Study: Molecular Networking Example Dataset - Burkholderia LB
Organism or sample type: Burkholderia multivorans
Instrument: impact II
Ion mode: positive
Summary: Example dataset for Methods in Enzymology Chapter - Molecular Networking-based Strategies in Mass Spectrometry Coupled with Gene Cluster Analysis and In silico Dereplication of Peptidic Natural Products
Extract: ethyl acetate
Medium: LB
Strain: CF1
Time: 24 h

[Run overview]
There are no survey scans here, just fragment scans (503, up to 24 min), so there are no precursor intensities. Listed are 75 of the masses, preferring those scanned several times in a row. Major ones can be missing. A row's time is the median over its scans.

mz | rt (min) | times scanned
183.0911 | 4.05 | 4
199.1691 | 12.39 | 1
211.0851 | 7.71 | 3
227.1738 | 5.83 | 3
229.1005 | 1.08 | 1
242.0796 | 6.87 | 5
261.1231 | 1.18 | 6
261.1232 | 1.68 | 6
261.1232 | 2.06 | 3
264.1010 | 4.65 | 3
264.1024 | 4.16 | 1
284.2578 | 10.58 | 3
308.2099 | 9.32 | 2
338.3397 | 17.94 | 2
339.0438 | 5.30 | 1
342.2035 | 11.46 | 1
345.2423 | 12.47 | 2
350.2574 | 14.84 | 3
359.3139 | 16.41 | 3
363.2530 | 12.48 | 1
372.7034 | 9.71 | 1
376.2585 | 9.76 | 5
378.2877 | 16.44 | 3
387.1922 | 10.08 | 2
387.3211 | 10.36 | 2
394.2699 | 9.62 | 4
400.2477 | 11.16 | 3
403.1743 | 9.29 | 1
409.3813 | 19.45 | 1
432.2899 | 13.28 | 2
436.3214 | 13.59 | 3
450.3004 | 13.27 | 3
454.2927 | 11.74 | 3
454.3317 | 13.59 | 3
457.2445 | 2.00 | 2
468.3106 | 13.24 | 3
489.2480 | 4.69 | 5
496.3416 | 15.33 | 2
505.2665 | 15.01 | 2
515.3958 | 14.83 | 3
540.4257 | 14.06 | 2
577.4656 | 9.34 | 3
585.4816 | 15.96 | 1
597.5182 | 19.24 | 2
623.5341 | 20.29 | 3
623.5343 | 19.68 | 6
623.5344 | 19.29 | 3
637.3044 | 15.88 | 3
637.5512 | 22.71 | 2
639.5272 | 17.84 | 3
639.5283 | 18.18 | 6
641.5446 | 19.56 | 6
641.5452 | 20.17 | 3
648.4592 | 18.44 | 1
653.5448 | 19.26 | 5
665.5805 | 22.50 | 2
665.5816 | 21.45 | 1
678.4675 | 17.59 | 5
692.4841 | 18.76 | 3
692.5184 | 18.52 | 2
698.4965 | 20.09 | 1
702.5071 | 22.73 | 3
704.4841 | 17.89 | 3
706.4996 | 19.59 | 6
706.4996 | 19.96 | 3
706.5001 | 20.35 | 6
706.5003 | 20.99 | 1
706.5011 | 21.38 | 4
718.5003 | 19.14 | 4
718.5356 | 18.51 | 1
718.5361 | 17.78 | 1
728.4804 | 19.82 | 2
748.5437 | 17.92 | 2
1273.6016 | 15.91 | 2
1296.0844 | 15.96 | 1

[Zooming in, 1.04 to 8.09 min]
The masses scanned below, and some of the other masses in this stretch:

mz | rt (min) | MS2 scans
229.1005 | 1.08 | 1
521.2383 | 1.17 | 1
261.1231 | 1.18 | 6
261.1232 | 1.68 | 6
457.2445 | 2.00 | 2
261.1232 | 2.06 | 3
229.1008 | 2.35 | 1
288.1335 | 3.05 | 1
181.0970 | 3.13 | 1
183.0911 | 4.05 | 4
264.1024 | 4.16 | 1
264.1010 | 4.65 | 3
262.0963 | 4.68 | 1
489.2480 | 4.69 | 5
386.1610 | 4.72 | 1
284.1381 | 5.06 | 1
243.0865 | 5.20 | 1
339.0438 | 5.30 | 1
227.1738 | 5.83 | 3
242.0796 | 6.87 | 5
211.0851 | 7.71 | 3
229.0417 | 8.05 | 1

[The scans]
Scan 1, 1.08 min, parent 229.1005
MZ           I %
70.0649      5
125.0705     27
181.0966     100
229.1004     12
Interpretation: C10H17N2O2S+; most likely C10H16N2O2S as [M+H]+. No structure assigned. Confidence 0.98.
Fragment ions:
  70.0649 = C4H8N+
  125.0705 = C6H9N2O+
  181.0966 = C9H13N2O2+ (CH4S lost)
  229.1004 = precursor
Ranked candidates for C10H16N2O2S [M+H]+:
  cyclo(methionylpropyl), CSCCC1NC(=O)C2CCCN2C1=O 36%
  something else 64%

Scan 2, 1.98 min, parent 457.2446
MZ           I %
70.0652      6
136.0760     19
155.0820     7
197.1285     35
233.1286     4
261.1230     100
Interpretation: [M+H]+ of C24H32N4O5; a weak lead is Mabetailiamide, CC(C)C1NC(=O)C2CCCN2C(=O)C(Cc2ccc(O)cc2)NC(=O)C2CCCN2C1=O or something close to it. Confidence 0.60. Class: Carboxylic acids and derivatives.
Fragment ions:
  70.0652 = C4H8N+
  136.0760 = C8H10NO+
  155.0820 = C7H11N2O2+
  197.1285 = C10H17N2O2+
  261.1230 = C14H17N2O3+

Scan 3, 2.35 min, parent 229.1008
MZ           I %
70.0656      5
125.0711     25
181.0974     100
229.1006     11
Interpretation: C10H17N2O2S+; most likely C10H16N2O2S as [M+H]+. No structure assigned. Confidence 0.98.
Fragment ions:
  70.0656 = C4H8N+
  125.0711 = C6H9N2O+
  181.0974 = C9H13N2O2+ (CH4S lost)
  229.1006 = precursor
Ranked candidates for C10H16N2O2S [M+H]+:
  cyclo(methionylpropyl), CSCCC1NC(=O)C2CCCN2C1=O 56%
  something else 44%

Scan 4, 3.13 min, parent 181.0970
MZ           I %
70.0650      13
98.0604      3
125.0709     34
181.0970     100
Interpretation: Composition C9H13N2O2+; not identified further. Confidence 0.99.
Fragment ions:
  70.0650 = C4H8N+
  98.0604 = C5H8NO+ (C4H5NO lost)
  125.0709 = C6H9N2O+ (C3H4O lost)
  181.0970 = precursor

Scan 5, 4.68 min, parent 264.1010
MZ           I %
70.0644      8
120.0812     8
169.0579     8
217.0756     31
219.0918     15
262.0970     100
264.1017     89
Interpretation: By mass alone: 120.0812 C8H10N+, 70.0644 C4H8N+. No formula scored well. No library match.

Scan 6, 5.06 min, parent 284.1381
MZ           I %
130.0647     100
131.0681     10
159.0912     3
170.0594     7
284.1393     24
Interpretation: cyclo(L-Trp-L-Pro), O=C1NC(Cc2c[nH]c3ccccc23)C(=O)N2CCCC12 or a close isomer (C16H17N3O2, [M+H]+). Confidence 0.99. Class: Carboxylic acids and derivatives.
Fragment ions:
  130.0647 = C9H8N+
  170.0594 = C11H8NO+
  284.1393 = precursor

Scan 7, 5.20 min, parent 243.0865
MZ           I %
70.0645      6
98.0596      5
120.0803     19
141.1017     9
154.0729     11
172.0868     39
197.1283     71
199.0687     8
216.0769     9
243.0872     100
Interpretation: lumichrome, Cc1cc2nc3[nH]c(=O)[nH]c(=O)c3nc2cc1C; C12H10N4O2, [M+H]+. No standard was run.

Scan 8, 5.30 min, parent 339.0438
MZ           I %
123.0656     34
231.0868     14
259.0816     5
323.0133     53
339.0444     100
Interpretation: Brodimoprim, COc1cc(Cc2cnc(N)nc2N)cc(OC)c1Br or a close isomer (C13H15BrN4O2, [M+H]+). Confidence 0.91.
Fragment ions:
  123.0656 = C5H7N4+
  231.0868 = C11H11N4O2+
  323.0133 = C12H12BrN4O2+ (CH4 lost)
  339.0444 = precursor
Ranked candidates for C13H15BrN4O2 [M+H]+:
  Brodimoprim, COc1cc(Cc2cnc(N)nc2N)cc(OC)c1Br 44%
  COc1cc(Cc2cnc(N)nc2N)cc(Br)c1OC 34%
  COc1cc(Br)c(Cc2cnc(N)nc2N)cc1OC 4%
  something else 18%

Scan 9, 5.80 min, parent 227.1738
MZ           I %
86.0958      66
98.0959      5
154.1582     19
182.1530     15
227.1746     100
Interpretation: C12H23N2O2+; most likely C12H22N2O2 as [M+H]+. No structure assigned. Confidence 0.88.
Fragment ions:
  86.0958 = C5H12N+
  98.0959 = C6H12N+
  154.1582 = C10H20N+ (C2H3NO2 lost)
  182.1530 = C11H20NO+ (CH3NO lost)
  227.1746 = precursor

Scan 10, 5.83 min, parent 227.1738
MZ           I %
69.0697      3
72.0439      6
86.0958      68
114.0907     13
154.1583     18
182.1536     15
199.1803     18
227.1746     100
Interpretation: Composition C12H23N2O2+; not identified further. Confidence 1.00. Class: Carboxylic acids and derivatives.
Fragment ions:
  69.0697 = C5H9+
  72.0439 = C3H6NO+
  86.0958 = C5H12N+
  114.0907 = C6H12NO+
  154.1583 = C10H20N+ (C2H3NO2 lost)
  182.1536 = C11H20NO+ (CH3NO lost)
  199.1803 = C11H23N2O+ (CO lost)
  227.1746 = precursor

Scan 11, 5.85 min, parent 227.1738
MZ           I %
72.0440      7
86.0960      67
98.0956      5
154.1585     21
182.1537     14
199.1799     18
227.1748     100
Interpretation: [M+H]+ of C12H22N2O2; a weak lead is Cyclo(L-leucyl-leucyl), CC(C)CC1NC(=O)C(CC(C)C)NC1=O or something close to it. Confidence 0.51. Class: Carboxylic acids and derivatives.
Fragment ions:
  72.0440 = C3H6NO+
  86.0960 = C5H12N+
  98.0956 = C6H12N+
  154.1585 = C10H20N+ (C2H3NO2 lost)
  182.1537 = C11H20NO+ (CH3NO lost)
  199.1799 = C11H23N2O+ (CO lost)
  227.1748 = precursor

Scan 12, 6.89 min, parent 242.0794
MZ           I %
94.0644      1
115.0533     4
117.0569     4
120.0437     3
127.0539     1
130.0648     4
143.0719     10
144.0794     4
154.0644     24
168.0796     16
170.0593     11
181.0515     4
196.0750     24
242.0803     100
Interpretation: C14H12NO3+; most likely C14H11NO3 as [M+H]+. No structure assigned. Confidence 0.86.
Fragment ions:
  94.0644 = C6H8N+
  115.0533 = C9H7+
  120.0437 = C7H6NO+
  130.0648 = C9H8N+
  144.0794 = C10H10N+ (C4H2O3 lost)
  154.0644 = C11H8N+ (C3H4O3 lost)
  168.0796 = C12H10N+ (C2H2O3 lost)
  170.0593 = C11H8NO+ (C3H4O2 lost)
  196.0750 = C13H10NO+ (CH2O2 lost)
  242.0803 = precursor

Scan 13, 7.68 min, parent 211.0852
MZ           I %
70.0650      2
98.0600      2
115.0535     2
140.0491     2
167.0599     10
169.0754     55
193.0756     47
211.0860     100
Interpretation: Likely 1-acetyl beta carboline, CC(=O)c1nccc2c1[nH]c1ccccc12 (C13H10N2O, [M+H]+). Confidence 0.74.
Fragment ions:
  115.0535 = C9H7+ (C4H4N2O lost)
  167.0599 = C11H7N2+ (C2H4O lost)
  169.0754 = C11H9N2+ (C2H2O lost)
  193.0756 = C13H9N2+ (H2O lost)
  211.0860 = precursor
Ranked candidates for C13H10N2O [M+H]+:
  1-acetyl beta carboline, CC(=O)c1nccc2c1[nH]c1ccccc12 74%
  1-(3H-benzo[e]benzimidazol-2-yl)ethanone, CC(=O)c1nc2c(ccc3ccccc32)[nH]1 5%
  something else 21%

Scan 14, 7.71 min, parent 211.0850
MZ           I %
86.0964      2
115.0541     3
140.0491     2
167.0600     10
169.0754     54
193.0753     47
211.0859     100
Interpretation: Likely 1-acetyl beta carboline, CC(=O)c1nccc2c1[nH]c1ccccc12 (C13H10N2O, [M+H]+). Confidence 0.74.
Fragment ions:
  115.0541 = C9H7+ (C4H4N2O lost)
  140.0491 = C10H6N+ (C3H5NO lost)
  167.0600 = C11H7N2+ (C2H4O lost)
  169.0754 = C11H9N2+ (C2H2O lost)
  193.0753 = C13H9N2+ (H2O lost)
  211.0859 = precursor
Ranked candidates for C13H10N2O [M+H]+:
  1-acetyl beta carboline, CC(=O)c1nccc2c1[nH]c1ccccc12 74%
  1-(3H-benzo[e]benzimidazol-2-yl)ethanone, CC(=O)c1nc2c(ccc3ccccc32)[nH]1 5%
  something else 21%

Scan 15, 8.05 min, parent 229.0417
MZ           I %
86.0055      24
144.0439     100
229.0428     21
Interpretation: C12H9N2OS+; most likely C12H8N2OS as [M+H]+. No structure assigned. Confidence 0.99. Class: Indoles and derivatives.
Fragment ions:
  86.0055 = C3H4NS+
  144.0439 = C9H6NO+ (C3H3NS lost)
  229.0428 = precursor

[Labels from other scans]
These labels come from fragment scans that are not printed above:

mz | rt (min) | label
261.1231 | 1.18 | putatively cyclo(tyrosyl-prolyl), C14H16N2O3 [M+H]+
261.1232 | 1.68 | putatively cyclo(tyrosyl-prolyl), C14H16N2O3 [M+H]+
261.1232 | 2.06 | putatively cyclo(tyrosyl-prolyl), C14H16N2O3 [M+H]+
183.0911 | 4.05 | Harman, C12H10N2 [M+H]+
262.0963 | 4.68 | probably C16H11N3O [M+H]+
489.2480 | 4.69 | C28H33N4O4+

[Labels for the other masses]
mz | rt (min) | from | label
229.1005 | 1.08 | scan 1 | probably C10H16N2O2S [M+H]+
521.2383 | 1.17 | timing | probably [2M+H]+ of the molecule that gives 261.1231 (putatively cyclo(tyrosyl-prolyl))
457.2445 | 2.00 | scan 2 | tentatively Mabetailiamide or an isomer, C24H32N4O5 [M+H]+
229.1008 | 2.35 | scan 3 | probably C10H16N2O2S [M+H]+
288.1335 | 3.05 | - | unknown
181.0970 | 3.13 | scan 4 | C9H13N2O2+
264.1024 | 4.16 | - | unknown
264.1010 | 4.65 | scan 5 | unknown
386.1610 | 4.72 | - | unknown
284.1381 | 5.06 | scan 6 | cyclo(L-Trp-L-Pro) or an isomer, C16H17N3O2 [M+H]+
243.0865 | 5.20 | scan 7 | likely lumichrome, C12H10N4O2 [M+H]+
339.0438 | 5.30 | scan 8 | Brodimoprim or an isomer, C13H15BrN4O2 [M+H]+
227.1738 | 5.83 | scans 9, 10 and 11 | tentatively Cyclo(L-leucyl-leucyl) or an isomer, C12H22N2O2 [M+H]+
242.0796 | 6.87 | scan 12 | probably C14H11NO3 [M+H]+
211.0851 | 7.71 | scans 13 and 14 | likely 1-acetyl beta carboline, C13H10N2O [M+H]+
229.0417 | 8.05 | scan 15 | probably C12H8N2OS [M+H]+

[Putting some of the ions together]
- At 1.18 min, 2 masses probably come from one molecule, putatively cyclo(tyrosyl-prolyl) (C14H16N2O3): 261.1231 [M+H]+ and 521.2383 [2M+H]+.